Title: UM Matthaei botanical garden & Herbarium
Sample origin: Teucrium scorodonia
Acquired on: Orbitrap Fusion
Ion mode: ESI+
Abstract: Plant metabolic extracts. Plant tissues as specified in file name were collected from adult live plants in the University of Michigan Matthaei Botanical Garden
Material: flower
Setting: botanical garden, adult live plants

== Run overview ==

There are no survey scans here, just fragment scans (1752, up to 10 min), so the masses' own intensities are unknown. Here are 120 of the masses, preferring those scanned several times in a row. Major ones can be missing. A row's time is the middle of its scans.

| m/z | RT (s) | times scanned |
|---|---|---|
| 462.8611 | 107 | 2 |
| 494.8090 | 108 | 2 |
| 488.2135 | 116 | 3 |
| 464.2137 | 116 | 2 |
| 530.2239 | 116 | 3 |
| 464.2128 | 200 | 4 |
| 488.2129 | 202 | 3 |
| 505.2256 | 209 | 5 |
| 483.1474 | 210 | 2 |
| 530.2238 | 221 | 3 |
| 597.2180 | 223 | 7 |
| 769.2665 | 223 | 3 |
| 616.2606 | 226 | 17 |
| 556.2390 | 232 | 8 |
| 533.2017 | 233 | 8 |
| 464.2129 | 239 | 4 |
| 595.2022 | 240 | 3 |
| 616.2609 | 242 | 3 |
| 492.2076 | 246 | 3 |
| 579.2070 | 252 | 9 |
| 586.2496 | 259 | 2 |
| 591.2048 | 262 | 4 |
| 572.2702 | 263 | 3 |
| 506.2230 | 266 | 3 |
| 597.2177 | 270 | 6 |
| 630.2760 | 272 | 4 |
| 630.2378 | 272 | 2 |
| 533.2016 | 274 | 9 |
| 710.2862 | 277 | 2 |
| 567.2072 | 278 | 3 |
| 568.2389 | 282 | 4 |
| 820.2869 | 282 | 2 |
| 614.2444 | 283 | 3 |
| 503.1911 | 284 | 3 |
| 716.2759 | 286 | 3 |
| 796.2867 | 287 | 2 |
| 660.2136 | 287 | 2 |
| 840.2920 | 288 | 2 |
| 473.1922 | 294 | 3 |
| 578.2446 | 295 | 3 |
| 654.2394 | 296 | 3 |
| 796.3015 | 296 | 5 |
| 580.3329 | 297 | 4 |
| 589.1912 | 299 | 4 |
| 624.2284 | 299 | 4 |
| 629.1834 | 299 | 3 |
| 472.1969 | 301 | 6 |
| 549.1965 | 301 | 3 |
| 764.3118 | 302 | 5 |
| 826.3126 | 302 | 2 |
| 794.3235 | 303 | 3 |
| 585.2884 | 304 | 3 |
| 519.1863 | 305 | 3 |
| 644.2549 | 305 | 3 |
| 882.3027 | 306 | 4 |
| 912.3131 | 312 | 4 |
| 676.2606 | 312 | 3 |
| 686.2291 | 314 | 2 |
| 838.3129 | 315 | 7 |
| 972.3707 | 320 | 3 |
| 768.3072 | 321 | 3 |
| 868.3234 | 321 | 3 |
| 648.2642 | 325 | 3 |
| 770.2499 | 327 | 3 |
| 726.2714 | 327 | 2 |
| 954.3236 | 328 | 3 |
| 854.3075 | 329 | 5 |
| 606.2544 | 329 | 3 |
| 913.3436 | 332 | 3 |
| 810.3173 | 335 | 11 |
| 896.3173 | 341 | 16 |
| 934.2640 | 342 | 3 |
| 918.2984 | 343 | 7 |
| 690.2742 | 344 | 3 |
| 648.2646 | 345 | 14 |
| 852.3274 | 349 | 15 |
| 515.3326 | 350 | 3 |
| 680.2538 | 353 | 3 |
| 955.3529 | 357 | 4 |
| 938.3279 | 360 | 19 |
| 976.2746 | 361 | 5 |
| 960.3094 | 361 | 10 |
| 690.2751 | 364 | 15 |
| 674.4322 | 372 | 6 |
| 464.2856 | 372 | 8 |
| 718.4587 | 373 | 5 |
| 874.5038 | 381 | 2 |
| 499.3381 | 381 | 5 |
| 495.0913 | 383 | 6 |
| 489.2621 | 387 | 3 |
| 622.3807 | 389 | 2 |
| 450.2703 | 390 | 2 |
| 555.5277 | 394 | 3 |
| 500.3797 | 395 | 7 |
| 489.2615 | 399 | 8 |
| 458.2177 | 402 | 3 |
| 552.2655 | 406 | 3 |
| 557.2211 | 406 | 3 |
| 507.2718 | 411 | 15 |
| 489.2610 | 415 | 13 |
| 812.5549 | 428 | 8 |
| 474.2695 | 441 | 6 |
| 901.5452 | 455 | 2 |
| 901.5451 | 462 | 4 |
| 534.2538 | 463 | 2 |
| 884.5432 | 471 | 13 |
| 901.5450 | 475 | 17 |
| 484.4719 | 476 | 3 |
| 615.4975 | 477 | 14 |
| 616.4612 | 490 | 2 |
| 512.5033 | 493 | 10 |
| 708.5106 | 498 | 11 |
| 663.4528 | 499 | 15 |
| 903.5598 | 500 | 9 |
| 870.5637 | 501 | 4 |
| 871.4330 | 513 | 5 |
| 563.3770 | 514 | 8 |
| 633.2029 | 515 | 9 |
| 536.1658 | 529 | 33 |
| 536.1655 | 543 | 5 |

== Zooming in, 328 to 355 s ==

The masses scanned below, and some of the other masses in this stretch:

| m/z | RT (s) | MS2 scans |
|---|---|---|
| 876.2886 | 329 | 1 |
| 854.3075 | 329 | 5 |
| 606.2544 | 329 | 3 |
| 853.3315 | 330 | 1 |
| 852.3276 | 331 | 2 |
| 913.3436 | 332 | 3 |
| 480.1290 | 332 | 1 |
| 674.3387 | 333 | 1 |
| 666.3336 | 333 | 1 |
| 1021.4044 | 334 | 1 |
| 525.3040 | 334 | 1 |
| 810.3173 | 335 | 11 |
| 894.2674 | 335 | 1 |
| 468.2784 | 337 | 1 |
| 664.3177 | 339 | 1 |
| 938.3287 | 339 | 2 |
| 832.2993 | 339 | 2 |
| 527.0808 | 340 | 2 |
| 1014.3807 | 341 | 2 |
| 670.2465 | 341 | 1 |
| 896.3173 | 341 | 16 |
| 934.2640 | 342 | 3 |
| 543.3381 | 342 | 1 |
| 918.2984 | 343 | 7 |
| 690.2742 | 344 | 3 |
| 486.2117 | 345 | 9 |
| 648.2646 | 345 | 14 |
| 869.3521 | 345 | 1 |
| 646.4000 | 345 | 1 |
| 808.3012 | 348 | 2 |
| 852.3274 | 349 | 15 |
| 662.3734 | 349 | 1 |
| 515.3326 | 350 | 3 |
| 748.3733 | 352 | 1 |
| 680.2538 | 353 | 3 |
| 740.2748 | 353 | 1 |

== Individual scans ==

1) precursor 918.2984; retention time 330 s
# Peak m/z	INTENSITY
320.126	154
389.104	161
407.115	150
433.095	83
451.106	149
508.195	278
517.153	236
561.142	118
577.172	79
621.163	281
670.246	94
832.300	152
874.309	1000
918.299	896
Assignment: Likely formula C41H53NO21 ([M+Na]+, ion C41H53NNaO21+). (p = 0.80).
Peaks:
320.126 C18H19NNaO3+
407.115 C14H24NaO12+
433.095 C15H22NaO13+
451.106 C15H24NaO14+
561.142 C21H30NaO16+
621.163 C23H34NaO18+
670.246 C32H41NNaO13+
832.300 C38H51NNaO18+ (loss of C3H2O3)
874.309 C40H53NNaO19+ (loss of CO2)
918.299 C41H53NNaO21+ precursor

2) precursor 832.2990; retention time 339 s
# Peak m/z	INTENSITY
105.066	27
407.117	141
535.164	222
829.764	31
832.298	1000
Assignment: Best ion formula, uncertain: C38H51NNaO18+. (p = 0.56).
Chance of each structure for C38H51NO18 [M+Na]+:
COc1ccc(C=CC(=O)NCCc2ccc(OC3OC(C)C(OC(C)=O)C(OC4OC(CO)C(O)C(O)C4O)C3OC3OC(CO)C(O)C(O)C3O)cc2)cc1 0.40
other 0.60

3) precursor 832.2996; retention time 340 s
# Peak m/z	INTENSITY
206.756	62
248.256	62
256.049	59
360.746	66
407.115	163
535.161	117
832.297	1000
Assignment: Composition C38H51NNaO18+; not identified further. Another ion of the same compound would help confirm this.

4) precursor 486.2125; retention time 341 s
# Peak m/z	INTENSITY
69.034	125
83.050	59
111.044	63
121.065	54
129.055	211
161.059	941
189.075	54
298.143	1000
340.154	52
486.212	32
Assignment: Likely formula C26H31NO8 ([M+H]+, ion C26H32NO8+). (p = 0.99).
Peaks:
69.034 C4H5O+
83.050 C5H7O+
111.044 C6H7O2+
121.065 C8H9O+
129.055 C6H9O3+
161.059 C10H9O2+
189.075 C8H13O5+
298.143 C18H20NO3+
340.154 C20H22NO4+
486.212 C26H32NO8+ precursor
Chance of each structure for C26H31NO8 [M+H]+:
COc1ccc(C=CC(=O)NCCc2ccc(OC3OC(C)C(OC(C)=O)C(O)C3O)cc2)cc1 (in silico) 0.16
other 0.84

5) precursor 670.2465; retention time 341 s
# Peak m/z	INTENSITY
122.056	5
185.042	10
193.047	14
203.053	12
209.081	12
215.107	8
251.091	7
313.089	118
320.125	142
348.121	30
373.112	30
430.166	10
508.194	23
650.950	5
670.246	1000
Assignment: Best ion formula, uncertain: C32H41NNaO13+. (p = 0.75).
Peaks:
185.042 C6H10NaO5+
193.047 C8H10NaO4+
203.053 C6H12NaO6+
209.081 C11H13O4+
215.107 C14H15O2+
251.091 C13H15O5+
313.089 C12H18NaO8+
320.125 C18H19NNaO3+
348.121 C19H19NNaO4+
508.194 C26H31NNaO8+
670.246 C32H41NNaO13+ precursor
Chance of each structure for C32H41NO13 [M+Na]+:
COc1cc2c(c(OC)c1OC)-c1ccc(OC)c(=O)cc1C(NC(=O)CCCCC(=O)OCC1OC(O)C(O)C(O)C1O)CC2 0.17
COc1cc2c(c(OC)c1OC)-c1ccc(OC)c(=O)cc1C(NC(=O)CCCCC(=O)OC1C(O)C(O)OC(CO)C1O)CC2 0.13
other 0.70

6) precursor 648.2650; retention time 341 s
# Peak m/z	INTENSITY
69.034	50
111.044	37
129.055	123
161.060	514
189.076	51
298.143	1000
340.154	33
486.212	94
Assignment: Likely formula C32H41NO13 ([M+H]+, ion C32H42NO13+). (p = 0.99). Class: Organooxygen compounds.
Peaks:
69.034 C4H5O+
129.055 C6H9O3+
161.060 C10H9O2+
189.076 C8H13O5+
298.143 C18H20NO3+
486.212 C26H32NO8+

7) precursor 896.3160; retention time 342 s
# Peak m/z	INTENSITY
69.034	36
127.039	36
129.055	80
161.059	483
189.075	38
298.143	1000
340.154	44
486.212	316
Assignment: Appears at about the same time as scan 1, and together they fit one molecule, C41H53NO21, as [M+Na]+ there and [M+H]+ here. The ion is then C41H54NO21+.
Peaks:
129.055 C6H9O3+
161.059 C10H9O2+
298.143 C18H20NO3+
340.154 C20H22NO4+
486.212 C26H32NO8+

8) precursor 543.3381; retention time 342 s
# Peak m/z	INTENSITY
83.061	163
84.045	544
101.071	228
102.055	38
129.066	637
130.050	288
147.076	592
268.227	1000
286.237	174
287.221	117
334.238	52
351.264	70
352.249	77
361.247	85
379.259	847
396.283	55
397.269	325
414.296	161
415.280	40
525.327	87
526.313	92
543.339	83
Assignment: Likely formula C26H46N4O8 ([M+H]+, ion C26H47N4O8+). (p = 0.96). Class: Carboxylic acids and derivatives.
Peaks:
83.061 C4H7N2+
84.045 C4H6NO+
101.071 C4H9N2O+
129.066 C5H9N2O2+
130.050 C5H8NO3+
147.076 C5H11N2O3+
268.227 C16H30NO2+
286.237 C16H32NO3+
334.238 C20H32NO3+
351.264 C20H35N2O3+
352.249 C20H34NO4+
361.247 C21H33N2O3+
379.259 C21H35N2O4+
397.269 C21H37N2O5+
414.296 C21H40N3O5+
525.327 C26H45N4O7+ (loss of H2O)
526.313 C26H44N3O8+ (loss of NH3)
543.339 C26H47N4O8+ precursor
Chance of each structure for C26H46N4O8 [M+H]+:
NC(=O)CCC(NC(=O)CCCCCCCCCCCCCCC(=O)NC(CCC(N)=O)C(=O)O)C(=O)O (in silico) 0.15
other 0.85

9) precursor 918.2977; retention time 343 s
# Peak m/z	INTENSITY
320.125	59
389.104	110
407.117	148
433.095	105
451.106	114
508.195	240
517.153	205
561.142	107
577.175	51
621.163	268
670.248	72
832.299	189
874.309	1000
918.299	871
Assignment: Likely formula C41H53NO21 ([M+Na]+, ion C41H53NNaO21+). (p = 0.80).
Peaks:
320.125 C18H19NNaO3+
389.104 C23H17O6+
433.095 C15H22NaO13+
451.106 C15H24NaO14+
517.153 C20H30NaO14+
561.142 C21H30NaO16+
621.163 C23H34NaO18+
832.299 C38H51NNaO18+ (loss of C3H2O3)
874.309 C40H53NNaO19+ (loss of CO2)
918.299 C41H53NNaO21+ precursor

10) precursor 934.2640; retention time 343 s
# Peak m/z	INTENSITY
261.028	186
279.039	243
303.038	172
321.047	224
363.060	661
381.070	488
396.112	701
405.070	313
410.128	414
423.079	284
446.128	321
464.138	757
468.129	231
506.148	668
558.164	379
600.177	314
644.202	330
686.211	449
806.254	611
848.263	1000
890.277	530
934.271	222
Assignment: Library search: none. Formula: undetermined. Neutral losses: CO2 to 890.277, C3H2O3 to 848.263.

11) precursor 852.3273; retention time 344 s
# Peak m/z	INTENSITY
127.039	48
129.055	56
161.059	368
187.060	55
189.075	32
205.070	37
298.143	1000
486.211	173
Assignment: Likely formula C40H53NO19 ([M+H]+, ion C40H54NO19+). (p = 0.99). Class: Organooxygen compounds.
Peaks:
127.039 C6H7O3+
129.055 C6H9O3+
161.059 C10H9O2+
187.060 C8H11O5+
298.143 C18H20NO3+
486.211 C26H32NO8+

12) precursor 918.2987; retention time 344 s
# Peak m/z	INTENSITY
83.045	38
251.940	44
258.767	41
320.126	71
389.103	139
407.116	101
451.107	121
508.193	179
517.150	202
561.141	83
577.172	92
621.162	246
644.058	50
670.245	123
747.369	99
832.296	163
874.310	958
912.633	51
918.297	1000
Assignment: Likely formula C41H53NO21 ([M+Na]+, ion C41H53NNaO21+). (p = 0.79).
Peaks:
320.126 C18H19NNaO3+
389.103 C23H17O6+
407.116 C14H24NaO12+
561.141 C21H30NaO16+
621.162 C23H34NaO18+
874.310 C40H53NNaO19+ (loss of CO2)
918.297 C41H53NNaO21+ precursor

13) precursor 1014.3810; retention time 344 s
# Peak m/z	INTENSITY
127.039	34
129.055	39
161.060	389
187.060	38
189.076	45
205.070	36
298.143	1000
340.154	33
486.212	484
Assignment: Composition C46H64NO24+; not identified further. (p = 1.00). Class: Organooxygen compounds.
Peaks:
161.060 C10H9O2+
189.076 C8H13O5+
298.143 C18H20NO3+
486.212 C26H32NO8+

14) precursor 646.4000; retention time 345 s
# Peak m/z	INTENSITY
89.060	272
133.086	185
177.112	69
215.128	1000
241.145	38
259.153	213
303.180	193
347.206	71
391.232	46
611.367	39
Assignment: Likely formula C29H56O14 ([M+NH4]+, ion C29H60NO14+). (p = 0.97).
Peaks:
89.060 C4H9O2+
133.086 C6H13O3+
177.112 C8H17O4+
215.128 C11H19O4+
259.153 C13H23O5+
303.180 C15H27O6+
347.206 C17H31O7+
Chance of each structure for C29H56O14 [M+NH4]+:
O=C(O)CCCCCCCC(=O)OCCOCCOCCOCCOCCOCCOCCOCCOCCOCCO (in silico) 0.16
other 0.84

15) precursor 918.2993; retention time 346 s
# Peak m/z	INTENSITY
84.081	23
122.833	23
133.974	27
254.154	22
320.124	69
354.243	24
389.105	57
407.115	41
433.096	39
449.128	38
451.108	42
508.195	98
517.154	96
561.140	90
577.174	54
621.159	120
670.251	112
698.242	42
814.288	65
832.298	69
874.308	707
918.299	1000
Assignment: Likely formula C41H53NO21 ([M+Na]+, ion C41H53NNaO21+). (p = 0.79).
Peaks:
389.105 C14H22NaO11+
621.159 C30H30NaO13+
874.308 C40H53NNaO19+ (loss of CO2)
918.299 C41H53NNaO21+ precursor

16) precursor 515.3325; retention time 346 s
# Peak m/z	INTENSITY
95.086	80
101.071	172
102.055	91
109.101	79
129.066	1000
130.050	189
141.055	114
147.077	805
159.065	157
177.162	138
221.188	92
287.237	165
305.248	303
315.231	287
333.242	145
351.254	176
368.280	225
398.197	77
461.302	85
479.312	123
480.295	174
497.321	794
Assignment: Likely formula C26H46N2O8 ([M+H]+, ion C26H47N2O8+). (p = 0.87).
Peaks:
95.086 C7H11+
101.071 C4H9N2O+
102.055 C4H8NO2+
109.101 C8H13+
129.066 C5H9N2O2+
130.050 C5H8NO3+
141.055 C7H9O3+
147.077 C5H11N2O3+
159.065 C7H11O4+
287.237 C20H31O+
305.248 C20H33O2+
333.242 C21H33O3+
351.254 C21H35O4+
368.280 C21H38NO4+
461.302 C26H41N2O5+ (loss of 3 H2O)
479.312 C26H43N2O6+ (loss of 2 H2O)
480.295 C26H42NO7+ (loss of H2O + NH3)
497.321 C26H45N2O7+ (loss of H2O)

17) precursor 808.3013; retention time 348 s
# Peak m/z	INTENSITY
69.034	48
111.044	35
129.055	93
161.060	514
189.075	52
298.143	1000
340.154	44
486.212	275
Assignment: Likely formula C38H49NO18 ([M+H]+, ion C38H50NO18+). (p = 0.91). Class: Organooxygen compounds.
Peaks:
69.034 C4H5O+
129.055 C6H9O3+
161.060 C10H9O2+
189.075 C8H13O5+
298.143 C18H20NO3+
340.154 C20H22NO4+
486.212 C26H32NO8+

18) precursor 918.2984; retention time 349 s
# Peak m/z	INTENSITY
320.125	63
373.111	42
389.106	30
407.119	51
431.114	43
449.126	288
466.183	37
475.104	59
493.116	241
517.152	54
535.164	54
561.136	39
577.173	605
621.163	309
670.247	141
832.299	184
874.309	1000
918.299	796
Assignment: Likely formula C41H53NO21 ([M+Na]+, ion C41H53NNaO21+). (p = 0.75).
Peaks:
320.125 C18H19NNaO3+
373.111 C14H22NaO10+
407.119 C16H23O12+
449.126 C16H26NaO13+
621.163 C23H34NaO18+
832.299 C38H51NNaO18+ (loss of C3H2O3)
874.309 C40H53NNaO19+ (loss of CO2)
918.299 C41H53NNaO21+ precursor

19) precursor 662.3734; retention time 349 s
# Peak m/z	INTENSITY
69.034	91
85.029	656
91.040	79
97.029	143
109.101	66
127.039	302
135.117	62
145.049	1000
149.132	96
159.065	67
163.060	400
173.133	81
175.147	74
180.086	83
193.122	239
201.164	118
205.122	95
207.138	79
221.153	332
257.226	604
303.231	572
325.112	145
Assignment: Likely formula C32H52O13 ([M+NH4]+, ion C32H56NO13+). (p = 0.95). Class: Prenol lipids.
Peaks:
69.034 C4H5O+
85.029 C4H5O2+
91.040 C3H7O3+
97.029 C5H5O2+
109.101 C8H13+
127.039 C6H7O3+
135.117 C10H15+
145.049 C6H9O4+
149.132 C11H17+
159.065 C7H11O4+
163.060 C6H11O5+
173.133 C13H17+
193.122 C12H17O2+
201.164 C15H21+
205.122 C13H17O2+
207.138 C13H19O2+
221.153 C14H21O2+
257.226 C19H29+
303.231 C20H31O2+
325.112 C12H21O10+

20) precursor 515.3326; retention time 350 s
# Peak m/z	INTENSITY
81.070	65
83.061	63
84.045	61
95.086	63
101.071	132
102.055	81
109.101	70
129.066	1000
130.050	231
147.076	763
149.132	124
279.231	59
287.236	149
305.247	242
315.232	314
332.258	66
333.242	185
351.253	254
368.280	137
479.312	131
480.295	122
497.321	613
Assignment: Likely formula C26H46N2O8 ([M+H]+, ion C26H47N2O8+). (p = 0.88).
Peaks:
81.070 C6H9+
83.061 C4H7N2+
84.045 C4H6NO+
95.086 C7H11+
101.071 C4H9N2O+
102.055 C4H8NO2+
109.101 C8H13+
129.066 C5H9N2O2+
130.050 C5H8NO3+
147.076 C5H11N2O3+
149.132 C11H17+
279.231 C18H31O2+
287.236 C20H31O+
305.247 C20H33O2+
332.258 C21H34NO2+
333.242 C21H33O3+
351.253 C21H35O4+
368.280 C21H38NO4+
479.312 C26H43N2O6+ (loss of 2 H2O)
480.295 C26H42NO7+ (loss of H2O + NH3)
497.321 C26H45N2O7+ (loss of H2O)

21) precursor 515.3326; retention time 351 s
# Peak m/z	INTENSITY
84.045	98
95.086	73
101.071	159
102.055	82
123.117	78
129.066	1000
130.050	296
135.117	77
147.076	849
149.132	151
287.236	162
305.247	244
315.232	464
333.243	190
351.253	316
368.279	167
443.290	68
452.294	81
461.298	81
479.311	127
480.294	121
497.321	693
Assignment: Likely formula C26H46N2O8 ([M+H]+, ion C26H47N2O8+). (p = 0.88).
Peaks:
84.045 C4H6NO+
95.086 C7H11+
101.071 C4H9N2O+
102.055 C4H8NO2+
123.117 C9H15+
129.066 C5H9N2O2+
130.050 C5H8NO3+
135.117 C10H15+
147.076 C5H11N2O3+
149.132 C11H17+
305.247 C20H33O2+
333.243 C21H33O3+
351.253 C21H35O4+
368.279 C21H38NO4+
443.290 C26H39N2O4+
479.311 C26H43N2O6+ (loss of 2 H2O)
480.294 C26H42NO7+ (loss of H2O + NH3)
497.321 C26H45N2O7+ (loss of H2O)

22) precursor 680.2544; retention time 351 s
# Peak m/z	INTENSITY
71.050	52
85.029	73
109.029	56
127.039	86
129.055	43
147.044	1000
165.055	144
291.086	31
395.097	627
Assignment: Likely formula C32H38O15 ([M+NH4]+, ion C32H42NO15+). (p = 0.98). Class: Cinnamic acids and derivatives.
Peaks:
71.050 C4H7O+
85.029 C4H5O2+
109.029 C6H5O2+
127.039 C6H7O3+
129.055 C6H9O3+
147.044 C9H7O2+
165.055 C9H9O3+
395.097 C18H19O10+

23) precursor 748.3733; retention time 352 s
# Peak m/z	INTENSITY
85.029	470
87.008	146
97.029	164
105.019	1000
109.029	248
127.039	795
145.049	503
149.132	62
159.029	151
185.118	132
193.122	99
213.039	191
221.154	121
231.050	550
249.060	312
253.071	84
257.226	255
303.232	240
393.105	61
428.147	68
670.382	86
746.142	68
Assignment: Likely formula C35H54O16 ([M+NH4]+, ion C35H58NO16+). (p = 0.94).
Peaks:
85.029 C4H5O2+
87.008 C3H3O3+
97.029 C5H5O2+
105.019 C3H5O4+
109.029 C6H5O2+
127.039 C6H7O3+
145.049 C6H9O4+
149.132 C11H17+
159.029 C6H7O5+
185.118 C10H17O3+
193.122 C12H17O2+
213.039 C9H9O6+
221.154 C14H21O2+
231.050 C9H11O7+
249.060 C9H13O8+
253.071 C12H13O6+
257.226 C19H29+
303.232 C20H31O2+
670.382 C34H56NO12+ (loss of CH2O4)

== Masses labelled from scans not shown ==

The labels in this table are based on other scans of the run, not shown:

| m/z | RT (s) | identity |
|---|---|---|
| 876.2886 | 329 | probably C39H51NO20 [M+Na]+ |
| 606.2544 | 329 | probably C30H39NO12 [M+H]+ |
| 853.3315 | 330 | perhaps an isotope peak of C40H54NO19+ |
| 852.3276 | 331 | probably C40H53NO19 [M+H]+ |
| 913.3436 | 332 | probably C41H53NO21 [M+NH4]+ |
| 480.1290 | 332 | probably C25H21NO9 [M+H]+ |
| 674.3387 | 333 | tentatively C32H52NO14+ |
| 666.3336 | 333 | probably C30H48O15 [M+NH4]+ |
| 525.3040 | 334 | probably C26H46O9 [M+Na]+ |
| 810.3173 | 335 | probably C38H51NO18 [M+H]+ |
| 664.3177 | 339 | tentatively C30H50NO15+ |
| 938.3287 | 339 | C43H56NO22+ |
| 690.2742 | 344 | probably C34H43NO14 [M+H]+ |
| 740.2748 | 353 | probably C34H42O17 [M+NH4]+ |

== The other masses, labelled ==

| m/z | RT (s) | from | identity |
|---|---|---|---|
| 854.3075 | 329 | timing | probably [M+H]+ of the molecule that gives 876.2886 (C39H51NO20) |
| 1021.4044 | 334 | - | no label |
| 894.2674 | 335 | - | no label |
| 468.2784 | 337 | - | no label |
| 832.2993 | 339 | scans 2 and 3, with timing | probably [M+Na]+ of the molecule that gives 810.3173 (C38H51NO18) |
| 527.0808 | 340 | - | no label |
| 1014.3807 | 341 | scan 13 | C46H64NO24+ |
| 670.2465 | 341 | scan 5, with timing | probably [M+Na]+ of the molecule that gives 648.2646 (C32H41NO13) |
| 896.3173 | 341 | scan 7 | probably C41H53NO21 [M+H]+ |
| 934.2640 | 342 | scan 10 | no label |
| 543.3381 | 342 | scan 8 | probably C26H46N4O8 [M+H]+ |
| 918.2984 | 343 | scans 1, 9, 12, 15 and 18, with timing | probably [M+Na]+ of the molecule that gives 896.3173 (C41H53NO21) |
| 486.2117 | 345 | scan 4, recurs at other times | probably C26H31NO8 [M+H]+ (perhaps background, or a peak's tail) |
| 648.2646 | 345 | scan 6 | probably C32H41NO13 [M+H]+ |
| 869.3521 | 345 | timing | probably [M+NH4]+ of the molecule that gives 852.3274 (C40H53NO19) |
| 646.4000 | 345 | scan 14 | probably C29H56O14 [M+NH4]+ |
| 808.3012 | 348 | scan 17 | probably C38H49NO18 [M+H]+ |
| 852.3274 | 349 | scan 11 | probably C40H53NO19 [M+H]+ |
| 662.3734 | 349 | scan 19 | probably C32H52O13 [M+NH4]+ |
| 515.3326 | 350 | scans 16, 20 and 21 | probably C26H46N2O8 [M+H]+ |
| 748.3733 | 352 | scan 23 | probably C35H54O16 [M+NH4]+ |
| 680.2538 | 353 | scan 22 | probably C32H38O15 [M+NH4]+ |

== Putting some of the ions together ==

- At 329 s, 2 masses probably come from one molecule, C39H51NO20: 876.2886 [M+Na]+ and 854.3075 [M+H]+.
- At 335 s, 2 masses probably come from one molecule, C38H51NO18: 810.3173 [M+H]+ and 832.2993 [M+Na]+.
- At 341 s, 2 masses probably come from one molecule, C41H53NO21: 896.3173 [M+H]+ and 918.2984 [M+Na]+.
- At 345 s, 2 masses probably come from one molecule, C32H41NO13: 648.2646 [M+H]+ and 670.2465 [M+Na]+.
- At 349 s, 2 masses probably come from one molecule, C40H53NO19: 852.3274 [M+H]+ and 869.3521 [M+NH4]+.